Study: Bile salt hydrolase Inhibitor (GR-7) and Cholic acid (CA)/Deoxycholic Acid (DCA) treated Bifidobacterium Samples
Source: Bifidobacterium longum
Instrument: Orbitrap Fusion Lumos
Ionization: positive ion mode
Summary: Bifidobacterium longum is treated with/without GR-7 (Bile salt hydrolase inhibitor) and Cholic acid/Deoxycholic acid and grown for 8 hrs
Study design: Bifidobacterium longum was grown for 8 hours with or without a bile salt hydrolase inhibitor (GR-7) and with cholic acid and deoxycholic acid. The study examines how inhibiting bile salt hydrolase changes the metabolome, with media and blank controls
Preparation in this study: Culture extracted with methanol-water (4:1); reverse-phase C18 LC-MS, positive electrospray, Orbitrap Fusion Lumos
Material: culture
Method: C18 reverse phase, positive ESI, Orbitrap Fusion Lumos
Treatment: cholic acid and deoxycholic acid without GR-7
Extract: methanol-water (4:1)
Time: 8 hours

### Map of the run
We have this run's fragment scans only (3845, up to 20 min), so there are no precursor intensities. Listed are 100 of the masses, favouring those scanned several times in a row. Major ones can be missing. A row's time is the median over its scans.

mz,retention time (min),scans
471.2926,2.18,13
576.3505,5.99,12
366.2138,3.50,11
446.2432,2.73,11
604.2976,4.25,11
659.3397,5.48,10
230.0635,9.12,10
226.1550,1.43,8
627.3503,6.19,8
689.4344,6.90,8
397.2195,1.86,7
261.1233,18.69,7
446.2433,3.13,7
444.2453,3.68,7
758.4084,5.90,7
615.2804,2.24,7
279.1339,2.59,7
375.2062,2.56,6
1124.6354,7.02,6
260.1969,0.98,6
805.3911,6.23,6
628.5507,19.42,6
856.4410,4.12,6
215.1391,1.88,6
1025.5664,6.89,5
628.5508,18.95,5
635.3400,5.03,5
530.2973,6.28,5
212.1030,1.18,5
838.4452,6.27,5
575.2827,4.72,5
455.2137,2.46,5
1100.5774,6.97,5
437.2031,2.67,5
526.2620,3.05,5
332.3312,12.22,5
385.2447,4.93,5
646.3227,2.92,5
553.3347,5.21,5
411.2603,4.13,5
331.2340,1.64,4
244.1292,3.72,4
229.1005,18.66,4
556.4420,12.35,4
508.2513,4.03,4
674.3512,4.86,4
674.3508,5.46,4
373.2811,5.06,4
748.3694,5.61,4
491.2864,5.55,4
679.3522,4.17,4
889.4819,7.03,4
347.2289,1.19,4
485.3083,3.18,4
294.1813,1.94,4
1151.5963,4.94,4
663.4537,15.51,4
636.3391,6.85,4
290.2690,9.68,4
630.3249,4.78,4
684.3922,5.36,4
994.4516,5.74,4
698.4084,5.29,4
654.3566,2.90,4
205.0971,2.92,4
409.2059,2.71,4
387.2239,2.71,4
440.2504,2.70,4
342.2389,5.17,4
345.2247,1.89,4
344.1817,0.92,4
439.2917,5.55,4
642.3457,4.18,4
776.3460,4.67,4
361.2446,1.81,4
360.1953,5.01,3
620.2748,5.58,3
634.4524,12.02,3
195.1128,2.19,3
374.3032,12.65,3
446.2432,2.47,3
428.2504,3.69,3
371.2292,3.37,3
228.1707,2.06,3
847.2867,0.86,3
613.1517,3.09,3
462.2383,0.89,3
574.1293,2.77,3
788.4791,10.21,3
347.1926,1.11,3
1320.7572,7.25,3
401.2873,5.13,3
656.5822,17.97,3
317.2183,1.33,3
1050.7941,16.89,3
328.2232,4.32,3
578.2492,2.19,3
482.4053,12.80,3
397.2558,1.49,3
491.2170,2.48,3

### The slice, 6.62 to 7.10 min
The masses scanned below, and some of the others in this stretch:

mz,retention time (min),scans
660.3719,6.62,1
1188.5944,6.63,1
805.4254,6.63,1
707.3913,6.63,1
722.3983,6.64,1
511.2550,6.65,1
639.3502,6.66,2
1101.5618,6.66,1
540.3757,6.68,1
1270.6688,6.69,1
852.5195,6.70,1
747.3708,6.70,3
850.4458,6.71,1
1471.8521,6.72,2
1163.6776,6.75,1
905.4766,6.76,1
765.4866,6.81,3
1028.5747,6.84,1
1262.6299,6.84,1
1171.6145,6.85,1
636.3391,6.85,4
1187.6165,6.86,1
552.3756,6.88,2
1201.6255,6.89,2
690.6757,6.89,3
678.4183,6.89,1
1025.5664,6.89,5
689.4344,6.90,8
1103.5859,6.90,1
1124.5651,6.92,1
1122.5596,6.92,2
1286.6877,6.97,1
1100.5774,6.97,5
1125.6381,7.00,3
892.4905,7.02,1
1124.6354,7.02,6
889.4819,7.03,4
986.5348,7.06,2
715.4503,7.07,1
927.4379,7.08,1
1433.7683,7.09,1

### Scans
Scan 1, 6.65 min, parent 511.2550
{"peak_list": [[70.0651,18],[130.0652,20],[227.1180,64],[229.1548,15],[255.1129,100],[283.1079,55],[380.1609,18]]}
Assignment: Ion C27H35N4O6+, likely [M+H]+ of C27H34N4O6; structure open. Confidence 0.96.
Peaks: 380.1609 = C21H22N3O4+; 283.1079 = C16H15N2O3+; 255.1129 = C15H15N2O2+; 229.1548 = C11H21N2O3+; 227.1180 = C14H15N2O+; 130.0652 = C9H8N+; 70.0651 = C4H8N+

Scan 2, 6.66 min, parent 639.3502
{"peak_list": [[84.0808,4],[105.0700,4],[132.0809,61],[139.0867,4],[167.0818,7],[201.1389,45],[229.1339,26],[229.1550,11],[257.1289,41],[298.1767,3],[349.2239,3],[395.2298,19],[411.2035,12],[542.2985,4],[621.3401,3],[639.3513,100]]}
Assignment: Ion C33H47N6O7+, likely [M+H]+ of C33H46N6O7; structure open. Confidence 0.97.
Peaks: 639.3513 = C33H47N6O7+ precursor; 621.3401 = C33H45N6O6+ (loss of H2O); 395.2298 = C21H33NO6+•; 349.2239 = C18H29N4O3+; 298.1767 = C14H24N3O4+; 257.1289 = C15H17N2O2+; 229.1550 = C11H21N2O3+; 229.1339 = C14H17N2O+; 201.1389 = C13H17N2+; 167.0818 = C8H11N2O2+; 139.0867 = C7H11N2O+; 132.0809 = C9H10N+; 105.0700 = C8H9+; 84.0808 = C5H10N+

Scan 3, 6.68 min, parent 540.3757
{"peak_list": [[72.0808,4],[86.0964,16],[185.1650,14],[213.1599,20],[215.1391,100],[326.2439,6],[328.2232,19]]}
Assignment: Ion C27H50N5O6+, likely [M+H]+ of C27H49N5O6; structure open. Confidence 0.97. Likely class: Polypeptides.
Peaks: 328.2232 = C16H30N3O4+; 326.2439 = C17H32N3O3+; 215.1391 = C10H19N2O3+; 213.1599 = C11H21N2O2+; 185.1650 = C10H21N2O+; 86.0964 = C5H12N+; 72.0808 = C4H10N+

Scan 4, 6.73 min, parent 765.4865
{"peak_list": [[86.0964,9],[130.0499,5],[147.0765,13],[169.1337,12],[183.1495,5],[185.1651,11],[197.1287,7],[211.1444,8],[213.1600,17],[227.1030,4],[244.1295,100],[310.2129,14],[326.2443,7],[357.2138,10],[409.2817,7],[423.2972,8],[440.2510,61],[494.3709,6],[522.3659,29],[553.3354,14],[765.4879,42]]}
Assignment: Ion C37H65N8O9+, likely [M+H]+ of C37H64N8O9; structure open. Confidence 0.96.
Peaks: 765.4879 = C37H65N8O9+ precursor; 440.2510 = C20H34N5O6+; 326.2443 = C17H32N3O3+; 310.2129 = C16H28N3O3+; 213.1600 = C11H21N2O2+; 211.1444 = C11H19N2O2+; 197.1287 = C10H17N2O2+; 185.1651 = C10H21N2O+; 183.1495 = C10H19N2O+; 169.1337 = C9H17N2O+; 147.0765 = C5H11N2O3+; 130.0499 = C5H8NO3+; 86.0964 = C5H12N+

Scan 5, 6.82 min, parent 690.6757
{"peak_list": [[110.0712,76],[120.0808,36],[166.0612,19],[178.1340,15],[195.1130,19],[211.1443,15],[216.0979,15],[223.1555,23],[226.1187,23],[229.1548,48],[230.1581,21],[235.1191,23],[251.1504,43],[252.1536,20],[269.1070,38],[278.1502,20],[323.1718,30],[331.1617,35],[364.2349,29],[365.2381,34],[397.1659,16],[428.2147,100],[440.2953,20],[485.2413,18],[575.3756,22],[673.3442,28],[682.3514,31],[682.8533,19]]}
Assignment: By mass alone: 120.0808 C8H10N+, 110.0712 C5H8N3+.

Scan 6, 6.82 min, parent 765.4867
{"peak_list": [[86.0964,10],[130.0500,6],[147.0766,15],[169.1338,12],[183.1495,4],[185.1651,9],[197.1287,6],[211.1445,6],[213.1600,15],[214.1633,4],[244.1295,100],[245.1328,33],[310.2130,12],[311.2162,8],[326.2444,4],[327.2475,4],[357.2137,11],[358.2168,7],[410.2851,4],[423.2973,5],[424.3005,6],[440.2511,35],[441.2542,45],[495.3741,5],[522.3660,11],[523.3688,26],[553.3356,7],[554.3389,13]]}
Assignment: Ion C37H65N8O9+, likely [M+H]+ of C37H64N8O9; structure open. Confidence 0.76.
Peaks: 441.2542 = C17H37N4O9+; 424.3005 = C19H42N3O7+; 358.2168 = C25H28NO+; 326.2444 = C17H32N3O3+; 310.2130 = C16H28N3O3+; 213.1600 = C11H21N2O2+; 211.1445 = C11H19N2O2+; 197.1287 = C10H17N2O2+; 185.1651 = C10H21N2O+; 183.1495 = C10H19N2O+; 169.1338 = C9H17N2O+; 147.0766 = C5H11N2O3+; 130.0500 = C5H8NO3+; 86.0964 = C5H12N+

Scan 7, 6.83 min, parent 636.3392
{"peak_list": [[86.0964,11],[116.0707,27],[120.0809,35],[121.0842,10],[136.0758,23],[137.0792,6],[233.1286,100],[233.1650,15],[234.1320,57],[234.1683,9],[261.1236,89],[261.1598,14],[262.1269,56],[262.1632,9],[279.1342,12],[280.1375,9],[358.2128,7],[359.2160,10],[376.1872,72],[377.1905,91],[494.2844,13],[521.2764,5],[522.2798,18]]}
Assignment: Ion C34H46N5O7+, likely [M+H]+ of C34H45N5O7; structure open. Confidence 1.00.
Peaks: 521.2764 = C29H37N4O5+; 494.2844 = C25H40N3O7+; 377.1905 = C14H27N5O7+•; 376.1872 = C19H26N3O5+; 358.2128 = C20H28N3O3+; 279.1342 = C14H19N2O4+; 261.1598 = C15H21N2O2+; 261.1236 = C14H17N2O3+; 233.1650 = C14H21N2O+; 233.1286 = C13H17N2O2+; 136.0758 = C8H10NO+; 120.0809 = C8H10N+; 116.0707 = C5H10NO2+; 86.0964 = C5H12N+

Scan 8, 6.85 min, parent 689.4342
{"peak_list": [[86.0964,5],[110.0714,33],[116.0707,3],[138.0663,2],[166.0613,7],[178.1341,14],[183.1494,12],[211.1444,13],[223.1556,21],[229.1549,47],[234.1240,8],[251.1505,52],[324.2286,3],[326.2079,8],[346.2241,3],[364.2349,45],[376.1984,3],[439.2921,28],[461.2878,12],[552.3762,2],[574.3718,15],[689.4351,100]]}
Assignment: Tentatively CC(C)CC(N)C(=O)NC(Cc1cnc[nH]1)C(=O)NC(CC(C)C)C(=O)N1CCCC1C(=O)NC(CC(C)C)C(=O)N1CCCC1C(=O)O or a related isomer (C34H56N8O7, [M+H]+). Confidence 0.52. Likely class: Polypeptides.
Ranked candidates for C34H56N8O7 [M+H]+: CC(C)CC(N)C(=O)NC(Cc1cnc[nH]1)C(=O)NC(CC(C)C)C(=O)N1CCCC1C(=O)NC(CC(C)C)C(=O)N1CCCC1C(=O)O, p=0.37; none of these, p=0.63
Peaks: 689.4351 = C34H57N8O7+ precursor; 552.3762 = C28H50N5O6+; 376.1984 = C18H26N5O4+; 364.2349 = C18H30N5O3+; 346.2241 = C18H28N5O2+; 324.2286 = C17H30N3O3+; 251.1505 = C12H19N4O2+; 234.1240 = C12H16N3O2+; 229.1549 = C11H21N2O3+; 223.1556 = C11H19N4O+; 211.1444 = C11H19N2O2+; 183.1494 = C10H19N2O+; 178.1341 = C10H16N3+; 166.0613 = C7H8N3O2+; 138.0663 = C6H8N3O+; 116.0707 = C5H10NO2+; 110.0714 = C5H8N3+; 86.0964 = C5H12N+

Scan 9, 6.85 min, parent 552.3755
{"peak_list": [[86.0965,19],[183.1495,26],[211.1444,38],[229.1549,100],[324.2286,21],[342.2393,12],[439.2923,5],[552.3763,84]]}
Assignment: Ion C28H50N5O6+, likely [M+H]+ of C28H49N5O6; structure open. Confidence 1.00. Likely class: Carboxylic acids and derivatives.
Ranked candidates for C28H49N5O6 [M+H]+: CC(C)CC(N)C(=O)N1CCCC1C(=O)NC(CC(C)C)C(=O)N1CCCC1C(=O)NC(CC(C)C)C(=O)O, p=0.33; CCC(C)C(N)C(=O)N1CCCC1C(=O)NC(C(=O)N1CCCC1C(=O)NC(C(=O)O)C(C)CC)C(C)CC (in silico), p=0.10; none of these, p=0.57
Peaks: 552.3763 = C28H50N5O6+ precursor; 342.2393 = C17H32N3O4+; 324.2286 = C17H30N3O3+; 229.1549 = C11H21N2O3+; 211.1444 = C11H19N2O2+; 183.1495 = C10H19N2O+; 86.0965 = C5H12N+

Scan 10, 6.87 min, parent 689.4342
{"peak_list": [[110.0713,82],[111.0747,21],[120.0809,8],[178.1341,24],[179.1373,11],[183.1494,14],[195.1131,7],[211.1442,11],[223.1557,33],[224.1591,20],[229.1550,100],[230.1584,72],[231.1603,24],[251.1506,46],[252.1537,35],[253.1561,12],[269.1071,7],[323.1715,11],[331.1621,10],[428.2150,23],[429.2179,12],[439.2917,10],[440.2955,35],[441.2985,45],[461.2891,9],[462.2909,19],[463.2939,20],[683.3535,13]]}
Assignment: Tentatively CC(C)CC(N)C(=O)NC(Cc1cnc[nH]1)C(=O)NC(CC(C)C)C(=O)N1CCCC1C(=O)NC(CC(C)C)C(=O)N1CCCC1C(=O)O or a related isomer (C34H56N8O7, [M+H]+). Confidence 0.52.
Peaks: 462.2909 = C20H40N5O7+; 461.2891 = C27H41O6+; 331.1621 = C14H19N8O2+; 269.1071 = C19H13N2+; 251.1506 = C12H19N4O2+; 229.1550 = C11H21N2O3+; 223.1557 = C11H19N4O+; 211.1442 = C11H19N2O2+; 195.1131 = C10H15N2O2+; 183.1494 = C10H19N2O+; 178.1341 = C10H16N3+; 120.0809 = C8H10N+; 110.0713 = C5H8N3+

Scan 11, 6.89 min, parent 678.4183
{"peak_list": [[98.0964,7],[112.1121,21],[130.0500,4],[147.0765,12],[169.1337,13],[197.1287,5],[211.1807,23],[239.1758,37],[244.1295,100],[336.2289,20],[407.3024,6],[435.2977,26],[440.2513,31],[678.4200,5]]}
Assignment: Tentative composition C33H56N7O8+. Confidence 0.65.
Peaks: 678.4200 = C33H56N7O8+ precursor; 239.1758 = C13H23N2O2+; 211.1807 = C12H23N2O+; 197.1287 = C10H17N2O2+; 169.1337 = C9H17N2O+; 147.0765 = C5H11N2O3+; 130.0500 = C5H8NO3+; 112.1121 = C7H14N+; 98.0964 = C6H12N+

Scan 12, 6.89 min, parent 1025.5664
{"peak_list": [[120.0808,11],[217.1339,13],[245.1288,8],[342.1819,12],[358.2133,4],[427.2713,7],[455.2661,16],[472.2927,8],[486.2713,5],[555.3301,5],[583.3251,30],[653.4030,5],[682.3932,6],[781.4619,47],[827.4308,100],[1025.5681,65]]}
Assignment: Tentative composition C50H77N10O13+. Confidence 0.55.
Peaks: 1025.5681 = C50H77N10O13+ precursor; 342.1819 = C19H24N3O3+; 245.1288 = C14H17N2O2+; 217.1339 = C13H17N2O+; 120.0808 = C8H10N+

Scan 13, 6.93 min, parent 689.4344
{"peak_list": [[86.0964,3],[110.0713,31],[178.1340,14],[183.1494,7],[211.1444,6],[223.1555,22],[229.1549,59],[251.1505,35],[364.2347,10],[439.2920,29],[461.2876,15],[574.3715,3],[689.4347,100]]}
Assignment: Tentatively CC(C)CC(N)C(=O)NC(Cc1cnc[nH]1)C(=O)NC(CC(C)C)C(=O)N1CCCC1C(=O)NC(CC(C)C)C(=O)N1CCCC1C(=O)O or a related isomer (C34H56N8O7, [M+H]+). Confidence 0.52. Likely class: Polypeptides.
Ranked candidates for C34H56N8O7 [M+H]+: CC(C)CC(N)C(=O)NC(Cc1cnc[nH]1)C(=O)NC(CC(C)C)C(=O)N1CCCC1C(=O)NC(CC(C)C)C(=O)N1CCCC1C(=O)O, p=0.37; none of these, p=0.63
Peaks: 689.4347 = C34H57N8O7+ precursor; 574.3715 = C29H48N7O5+; 461.2876 = C23H37N6O4+; 364.2347 = C18H30N5O3+; 251.1505 = C12H19N4O2+; 229.1549 = C11H21N2O3+; 223.1555 = C11H19N4O+; 211.1444 = C11H19N2O2+; 183.1494 = C10H19N2O+; 178.1340 = C10H16N3+; 110.0713 = C5H8N3+; 86.0964 = C5H12N+

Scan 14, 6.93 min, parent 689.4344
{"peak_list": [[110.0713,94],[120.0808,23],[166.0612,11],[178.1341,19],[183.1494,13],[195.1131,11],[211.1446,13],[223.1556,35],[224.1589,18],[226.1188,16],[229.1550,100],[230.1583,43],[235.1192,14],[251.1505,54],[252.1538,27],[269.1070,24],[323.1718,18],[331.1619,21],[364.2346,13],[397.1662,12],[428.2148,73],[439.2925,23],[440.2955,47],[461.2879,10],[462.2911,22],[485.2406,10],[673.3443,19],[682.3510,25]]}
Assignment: Tentatively CC(C)CC(N)C(=O)NC(Cc1cnc[nH]1)C(=O)NC(CC(C)C)C(=O)N1CCCC1C(=O)NC(CC(C)C)C(=O)N1CCCC1C(=O)O or a related isomer (C34H56N8O7, [M+H]+). Confidence 0.51.
Peaks: 485.2406 = C27H35NO7+•; 462.2911 = C20H40N5O7+; 428.2148 = C18H30N5O7+; 364.2346 = C18H30N5O3+; 269.1070 = C19H13N2+; 251.1505 = C12H19N4O2+; 235.1192 = C11H15N4O2+; 229.1550 = C11H21N2O3+; 226.1188 = C10H16N3O3+; 223.1556 = C11H19N4O+; 211.1446 = C11H19N2O2+; 195.1131 = C10H15N2O2+; 183.1494 = C10H19N2O+; 178.1341 = C10H16N3+; 166.0612 = C7H8N3O2+; 120.0808 = C8H10N+; 110.0713 = C5H8N3+

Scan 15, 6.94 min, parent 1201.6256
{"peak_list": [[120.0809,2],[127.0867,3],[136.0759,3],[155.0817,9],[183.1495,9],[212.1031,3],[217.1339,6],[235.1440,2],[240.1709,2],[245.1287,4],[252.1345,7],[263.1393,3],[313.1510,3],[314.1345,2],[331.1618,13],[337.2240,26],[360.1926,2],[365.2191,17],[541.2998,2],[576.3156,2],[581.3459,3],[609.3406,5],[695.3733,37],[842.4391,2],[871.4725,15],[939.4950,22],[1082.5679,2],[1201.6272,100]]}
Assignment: Ion C59H85N12O15+, likely [M+H]+ of C59H84N12O15; structure open. Confidence 0.75.
Peaks: 1201.6272 = C59H85N12O15+ precursor; 1082.5679 = C55H76N11O12+; 337.2240 = C17H29N4O3+; 314.1345 = C13H20N3O6+; 263.1393 = C14H19N2O3+; 252.1345 = C12H18N3O3+; 245.1287 = C14H17N2O2+; 240.1709 = C12H22N3O2+; 235.1440 = C13H19N2O2+; 217.1339 = C13H17N2O+; 212.1031 = C9H14N3O3+; 183.1495 = C10H19N2O+; 155.0817 = C7H11N2O2+; 136.0759 = C8H10NO+; 127.0867 = C6H11N2O+; 120.0809 = C8H10N+

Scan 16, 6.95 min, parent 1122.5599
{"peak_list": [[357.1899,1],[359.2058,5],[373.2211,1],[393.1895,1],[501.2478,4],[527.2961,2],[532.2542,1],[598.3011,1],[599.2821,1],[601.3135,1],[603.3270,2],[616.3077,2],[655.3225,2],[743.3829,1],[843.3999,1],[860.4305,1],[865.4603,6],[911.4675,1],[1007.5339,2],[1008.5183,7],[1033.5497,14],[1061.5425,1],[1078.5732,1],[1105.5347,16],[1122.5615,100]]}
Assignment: Tentatively CCC(C)C(NC(=O)C1CCCN1C(=O)CNC(=O)C1CCCN1C(=O)C(Cc1ccccc1)NC(=O)C1CCCN1C(=O)C(Cc1ccc(O)cc1)NC(=O)C(N)C(C)C)C(=O)N1CCCC1C(=O)NC(CC(N)=O)C(=O)O or a related isomer (C55H77N11O13, [M+Na]+). Confidence 0.54. Likely class: Carboxylic acids and derivatives. This ion alone may not settle the call.
Peaks: 1122.5615 = C55H77N11NaO13+ precursor; 1105.5347 = C55H74N10NaO13+ (loss of NH3); 1061.5425 = C54H74N10NaO11+ (loss of CH3NO2)

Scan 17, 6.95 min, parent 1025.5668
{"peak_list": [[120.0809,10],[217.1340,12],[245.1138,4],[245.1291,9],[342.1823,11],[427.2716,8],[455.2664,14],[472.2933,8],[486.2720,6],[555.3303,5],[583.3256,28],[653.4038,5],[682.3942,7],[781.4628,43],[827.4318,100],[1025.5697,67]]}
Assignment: Tentative composition C50H77N10O13+. Confidence 0.55.
Peaks: 1025.5697 = C50H77N10O13+ precursor; 827.4318 = C44H63N2O13+; 472.2933 = C26H34N9+; 455.2664 = C26H31N8+; 342.1823 = C21H26O4+•; 245.1291 = C14H17N2O2+; 217.1340 = C13H17N2O+; 120.0809 = C8H10N+

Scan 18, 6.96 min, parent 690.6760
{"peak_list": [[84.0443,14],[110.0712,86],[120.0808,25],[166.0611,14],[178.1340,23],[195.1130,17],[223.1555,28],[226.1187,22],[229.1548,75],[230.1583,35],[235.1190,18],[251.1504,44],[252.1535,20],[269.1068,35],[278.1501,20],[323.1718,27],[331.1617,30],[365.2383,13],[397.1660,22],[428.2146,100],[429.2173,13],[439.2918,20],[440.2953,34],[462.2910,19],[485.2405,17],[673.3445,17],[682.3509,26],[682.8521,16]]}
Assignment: By mass alone: 120.0808 C8H10N+, 110.0712 C5H8N3+, 84.0443 C4H6NO+.

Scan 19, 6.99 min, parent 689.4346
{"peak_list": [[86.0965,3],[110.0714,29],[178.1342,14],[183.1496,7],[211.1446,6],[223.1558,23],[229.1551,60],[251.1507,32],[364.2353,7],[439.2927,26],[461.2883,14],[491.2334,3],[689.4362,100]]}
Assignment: Tentatively CC(C)CC(N)C(=O)NC(Cc1cnc[nH]1)C(=O)NC(CC(C)C)C(=O)N1CCCC1C(=O)NC(CC(C)C)C(=O)N1CCCC1C(=O)O or a related isomer (C34H56N8O7, [M+H]+). Confidence 0.52. Likely class: Polypeptides.
Ranked candidates for C34H56N8O7 [M+H]+: CC(C)CC(N)C(=O)NC(Cc1cnc[nH]1)C(=O)NC(CC(C)C)C(=O)N1CCCC1C(=O)NC(CC(C)C)C(=O)N1CCCC1C(=O)O, p=0.37; none of these, p=0.63
Peaks: 689.4362 = C34H57N8O7+ precursor; 439.2927 = C23H35N8O+; 364.2353 = C20H32N2O4+•; 251.1507 = C12H19N4O2+; 229.1551 = C11H21N2O3+; 223.1558 = C11H19N4O+; 211.1446 = C11H19N2O2+; 183.1496 = C10H19N2O+; 178.1342 = C10H16N3+; 110.0714 = C5H8N3+; 86.0965 = C5H12N+

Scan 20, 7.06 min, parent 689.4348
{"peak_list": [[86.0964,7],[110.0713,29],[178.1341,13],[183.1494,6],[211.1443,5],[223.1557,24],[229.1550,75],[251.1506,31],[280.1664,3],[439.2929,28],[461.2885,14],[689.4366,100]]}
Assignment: Tentatively CC(C)CC(N)C(=O)NC(Cc1cnc[nH]1)C(=O)NC(CC(C)C)C(=O)N1CCCC1C(=O)NC(CC(C)C)C(=O)N1CCCC1C(=O)O or a related isomer (C34H56N8O7, [M+H]+). Confidence 0.52. Likely class: Polypeptides.
Ranked candidates for C34H56N8O7 [M+H]+: CC(C)CC(N)C(=O)NC(Cc1cnc[nH]1)C(=O)NC(CC(C)C)C(=O)N1CCCC1C(=O)NC(CC(C)C)C(=O)N1CCCC1C(=O)O, p=0.37; none of these, p=0.63
Peaks: 689.4366 = C34H57N8O7+ precursor; 461.2885 = C27H41O6+; 439.2929 = C23H35N8O+; 251.1506 = C12H19N4O2+; 229.1550 = C11H21N2O3+; 223.1557 = C11H19N4O+; 211.1443 = C11H19N2O2+; 183.1494 = C10H19N2O+; 178.1341 = C10H16N3+; 110.0713 = C5H8N3+; 86.0964 = C5H12N+

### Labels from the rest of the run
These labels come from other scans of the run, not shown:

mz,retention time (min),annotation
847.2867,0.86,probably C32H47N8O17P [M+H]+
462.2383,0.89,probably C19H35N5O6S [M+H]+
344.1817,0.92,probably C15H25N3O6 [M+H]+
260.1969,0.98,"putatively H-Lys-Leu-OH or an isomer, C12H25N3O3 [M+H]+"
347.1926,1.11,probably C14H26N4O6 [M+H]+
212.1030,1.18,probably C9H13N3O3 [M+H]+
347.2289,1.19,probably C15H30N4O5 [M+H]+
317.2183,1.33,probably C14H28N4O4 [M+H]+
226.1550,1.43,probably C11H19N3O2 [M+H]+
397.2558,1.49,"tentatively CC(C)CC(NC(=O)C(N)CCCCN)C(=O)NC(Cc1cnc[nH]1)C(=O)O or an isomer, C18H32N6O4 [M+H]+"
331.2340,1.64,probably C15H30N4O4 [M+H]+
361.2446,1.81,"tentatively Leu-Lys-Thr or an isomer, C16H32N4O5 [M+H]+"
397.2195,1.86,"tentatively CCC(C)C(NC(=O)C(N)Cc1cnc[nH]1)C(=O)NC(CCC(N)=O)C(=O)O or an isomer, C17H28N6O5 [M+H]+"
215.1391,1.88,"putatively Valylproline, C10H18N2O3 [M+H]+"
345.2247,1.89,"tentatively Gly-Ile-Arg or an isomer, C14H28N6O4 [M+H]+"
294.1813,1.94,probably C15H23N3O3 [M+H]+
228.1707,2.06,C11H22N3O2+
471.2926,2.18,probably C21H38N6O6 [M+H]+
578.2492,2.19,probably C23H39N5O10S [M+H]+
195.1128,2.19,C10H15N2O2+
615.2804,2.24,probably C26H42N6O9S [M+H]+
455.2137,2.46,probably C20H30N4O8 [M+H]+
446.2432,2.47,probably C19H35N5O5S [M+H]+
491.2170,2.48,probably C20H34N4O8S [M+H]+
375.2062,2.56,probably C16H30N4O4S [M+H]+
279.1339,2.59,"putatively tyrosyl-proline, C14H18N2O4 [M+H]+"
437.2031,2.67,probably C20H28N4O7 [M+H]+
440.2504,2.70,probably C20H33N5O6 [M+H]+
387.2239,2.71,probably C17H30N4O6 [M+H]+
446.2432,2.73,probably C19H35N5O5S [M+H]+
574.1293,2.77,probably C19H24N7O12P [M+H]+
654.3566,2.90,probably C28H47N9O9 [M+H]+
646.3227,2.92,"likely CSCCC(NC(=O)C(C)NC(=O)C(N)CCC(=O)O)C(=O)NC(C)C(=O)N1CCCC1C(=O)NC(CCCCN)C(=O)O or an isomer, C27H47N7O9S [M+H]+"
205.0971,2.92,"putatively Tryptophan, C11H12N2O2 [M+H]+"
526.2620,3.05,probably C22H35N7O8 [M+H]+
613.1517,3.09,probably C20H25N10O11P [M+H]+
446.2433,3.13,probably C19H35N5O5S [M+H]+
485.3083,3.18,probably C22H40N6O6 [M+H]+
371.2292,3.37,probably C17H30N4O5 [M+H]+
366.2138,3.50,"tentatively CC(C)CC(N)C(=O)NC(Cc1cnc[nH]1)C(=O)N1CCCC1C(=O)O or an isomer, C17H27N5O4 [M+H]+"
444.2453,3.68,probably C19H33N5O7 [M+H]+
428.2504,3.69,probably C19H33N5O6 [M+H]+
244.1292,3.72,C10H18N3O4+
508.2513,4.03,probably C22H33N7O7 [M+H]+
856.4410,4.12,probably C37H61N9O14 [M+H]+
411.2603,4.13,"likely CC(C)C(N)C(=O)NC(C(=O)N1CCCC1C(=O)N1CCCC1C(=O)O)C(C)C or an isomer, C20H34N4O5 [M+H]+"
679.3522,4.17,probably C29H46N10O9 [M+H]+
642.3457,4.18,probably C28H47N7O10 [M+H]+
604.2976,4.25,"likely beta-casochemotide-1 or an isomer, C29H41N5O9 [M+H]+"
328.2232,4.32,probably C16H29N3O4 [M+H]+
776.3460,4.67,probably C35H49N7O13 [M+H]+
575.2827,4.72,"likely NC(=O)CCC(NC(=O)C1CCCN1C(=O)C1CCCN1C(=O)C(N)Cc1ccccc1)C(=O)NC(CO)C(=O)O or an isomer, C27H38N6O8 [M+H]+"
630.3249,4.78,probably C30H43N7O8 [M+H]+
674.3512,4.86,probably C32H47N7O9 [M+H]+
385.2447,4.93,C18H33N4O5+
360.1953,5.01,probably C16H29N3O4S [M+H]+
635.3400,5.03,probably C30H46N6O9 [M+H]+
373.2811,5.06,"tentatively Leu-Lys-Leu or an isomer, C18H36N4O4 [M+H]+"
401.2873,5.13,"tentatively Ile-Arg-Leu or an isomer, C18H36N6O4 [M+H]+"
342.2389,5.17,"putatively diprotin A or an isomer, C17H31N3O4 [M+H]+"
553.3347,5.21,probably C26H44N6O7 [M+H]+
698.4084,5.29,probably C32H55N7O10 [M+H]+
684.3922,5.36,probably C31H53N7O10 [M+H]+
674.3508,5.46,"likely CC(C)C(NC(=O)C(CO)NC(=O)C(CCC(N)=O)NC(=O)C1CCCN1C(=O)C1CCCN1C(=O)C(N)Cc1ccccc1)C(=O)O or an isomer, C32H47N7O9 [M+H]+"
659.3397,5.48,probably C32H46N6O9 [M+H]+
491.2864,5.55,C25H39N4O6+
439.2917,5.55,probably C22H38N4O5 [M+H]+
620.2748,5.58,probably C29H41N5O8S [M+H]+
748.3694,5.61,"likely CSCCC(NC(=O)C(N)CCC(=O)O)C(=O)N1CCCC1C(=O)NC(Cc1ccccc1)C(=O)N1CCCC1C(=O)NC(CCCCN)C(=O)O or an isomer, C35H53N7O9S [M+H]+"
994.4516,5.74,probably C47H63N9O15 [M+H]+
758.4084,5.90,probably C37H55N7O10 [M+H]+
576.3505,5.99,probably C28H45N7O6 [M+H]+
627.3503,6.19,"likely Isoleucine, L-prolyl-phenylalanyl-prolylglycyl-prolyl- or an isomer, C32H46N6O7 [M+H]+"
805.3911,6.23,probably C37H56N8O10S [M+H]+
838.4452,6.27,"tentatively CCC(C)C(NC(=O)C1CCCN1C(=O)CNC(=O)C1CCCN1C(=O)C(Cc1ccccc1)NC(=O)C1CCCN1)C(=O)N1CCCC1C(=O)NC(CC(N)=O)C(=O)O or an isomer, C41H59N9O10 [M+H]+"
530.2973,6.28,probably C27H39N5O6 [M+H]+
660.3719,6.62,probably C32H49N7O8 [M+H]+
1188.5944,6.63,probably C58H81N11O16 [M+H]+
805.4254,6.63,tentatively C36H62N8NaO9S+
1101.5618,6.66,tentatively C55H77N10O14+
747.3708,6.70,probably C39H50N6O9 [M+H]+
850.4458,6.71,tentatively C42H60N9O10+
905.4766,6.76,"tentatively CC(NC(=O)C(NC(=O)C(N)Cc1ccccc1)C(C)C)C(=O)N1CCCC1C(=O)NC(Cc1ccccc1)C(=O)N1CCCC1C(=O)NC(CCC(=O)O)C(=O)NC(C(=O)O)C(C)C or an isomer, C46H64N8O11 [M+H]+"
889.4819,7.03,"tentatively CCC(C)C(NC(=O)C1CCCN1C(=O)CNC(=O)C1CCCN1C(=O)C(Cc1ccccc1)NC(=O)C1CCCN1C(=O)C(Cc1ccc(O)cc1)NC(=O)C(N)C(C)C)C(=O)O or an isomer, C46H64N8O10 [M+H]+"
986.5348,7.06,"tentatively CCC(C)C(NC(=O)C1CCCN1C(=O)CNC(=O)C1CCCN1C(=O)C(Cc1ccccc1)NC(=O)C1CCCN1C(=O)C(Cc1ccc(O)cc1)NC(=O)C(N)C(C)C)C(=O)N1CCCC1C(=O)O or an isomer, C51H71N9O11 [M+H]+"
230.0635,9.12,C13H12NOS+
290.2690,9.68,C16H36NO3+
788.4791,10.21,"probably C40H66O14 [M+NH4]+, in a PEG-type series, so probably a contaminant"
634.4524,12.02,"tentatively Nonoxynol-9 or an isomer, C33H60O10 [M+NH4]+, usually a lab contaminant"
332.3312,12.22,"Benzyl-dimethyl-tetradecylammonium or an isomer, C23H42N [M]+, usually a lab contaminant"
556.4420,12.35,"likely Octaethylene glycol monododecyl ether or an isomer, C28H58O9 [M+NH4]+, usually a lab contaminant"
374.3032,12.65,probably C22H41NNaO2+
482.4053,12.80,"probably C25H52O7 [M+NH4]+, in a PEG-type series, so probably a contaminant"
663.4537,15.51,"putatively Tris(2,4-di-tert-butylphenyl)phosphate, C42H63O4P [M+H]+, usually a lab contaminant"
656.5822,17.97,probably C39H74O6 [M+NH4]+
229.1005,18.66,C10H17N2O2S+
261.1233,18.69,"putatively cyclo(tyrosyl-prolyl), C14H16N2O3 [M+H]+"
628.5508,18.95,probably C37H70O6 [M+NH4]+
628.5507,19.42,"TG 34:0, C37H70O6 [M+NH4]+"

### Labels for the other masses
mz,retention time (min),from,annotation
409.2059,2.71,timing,probably [M+Na]+ of the molecule that gives 387.2239 (C17H30N4O6)
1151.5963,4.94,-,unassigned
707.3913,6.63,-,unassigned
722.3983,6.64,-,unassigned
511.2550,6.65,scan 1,probably C27H34N4O6 [M+H]+
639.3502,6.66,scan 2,probably C33H46N6O7 [M+H]+
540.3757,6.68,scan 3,probably C27H49N5O6 [M+H]+
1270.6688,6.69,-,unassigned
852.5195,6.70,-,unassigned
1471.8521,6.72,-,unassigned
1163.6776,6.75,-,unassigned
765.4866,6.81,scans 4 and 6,probably C37H64N8O9 [M+H]+
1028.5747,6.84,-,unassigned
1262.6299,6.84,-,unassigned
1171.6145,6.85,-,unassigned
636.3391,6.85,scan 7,probably C34H45N5O7 [M+H]+
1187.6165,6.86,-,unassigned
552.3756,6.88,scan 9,probably C28H49N5O6 [M+H]+
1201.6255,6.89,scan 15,probably C59H84N12O15 [M+H]+
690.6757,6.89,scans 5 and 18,unassigned
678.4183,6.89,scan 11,tentatively C33H56N7O8+
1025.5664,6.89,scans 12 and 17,tentatively C50H77N10O13+
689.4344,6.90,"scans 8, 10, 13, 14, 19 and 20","tentatively CC(C)CC(N)C(=O)NC(Cc1cnc[nH]1)C(=O)NC(CC(C)C)C(=O)N1CCCC1C(=O)NC(CC(C)C)C(=O)N1CCCC1C(=O)O or an isomer, C34H56N8O7 [M+H]+"
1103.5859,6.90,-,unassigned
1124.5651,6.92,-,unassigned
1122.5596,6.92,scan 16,"tentatively CCC(C)C(NC(=O)C1CCCN1C(=O)CNC(=O)C1CCCN1C(=O)C(Cc1ccccc1)NC(=O)C1CCCN1C(=O)C(Cc1ccc(O)cc1)NC(=O)C(N)C(C)C)C(=O)N1CCCC1C(=O)NC(CC(N)=O)C(=O)O or an isomer, C55H77N11O13 [M+Na]+"
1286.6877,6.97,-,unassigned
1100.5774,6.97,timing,probably [M+H]+ of the molecule that gives 1122.5596 (C55H77N11O13)
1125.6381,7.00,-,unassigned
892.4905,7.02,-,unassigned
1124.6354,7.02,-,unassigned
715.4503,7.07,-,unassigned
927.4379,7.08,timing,probably [M+K]+ of the molecule that gives 889.4819 (C46H64N8O10)
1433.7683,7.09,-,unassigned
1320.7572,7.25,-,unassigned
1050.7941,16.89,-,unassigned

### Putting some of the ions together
- At 2.71 min, 2 masses probably come from one molecule, C17H30N4O6: 387.2239 [M+H]+ and 409.2059 [M+Na]+.
- At 6.92 min, 2 masses probably come from one molecule, tentatively CCC(C)C(NC(=O)C1CCCN1C(=O)CNC(=O)C1CCCN1C(=O)C(Cc1ccccc1)NC(=O)C1CCCN1C(=O)C(Cc1ccc(O)cc1)NC(=O)C(N)C(C)C)C(=O)N1CCCC1C(=O)NC(CC(N)=O)C(=O)O or an isomer (C55H77N11O13): 1122.5596 [M+Na]+ and 1100.5774 [M+H]+.
- At 7.03 min, 2 masses probably come from one molecule, tentatively CCC(C)C(NC(=O)C1CCCN1C(=O)CNC(=O)C1CCCN1C(=O)C(Cc1ccccc1)NC(=O)C1CCCN1C(=O)C(Cc1ccc(O)cc1)NC(=O)C(N)C(C)C)C(=O)O or an isomer (C46H64N8O10): 889.4819 [M+H]+ and 927.4379 [M+K]+.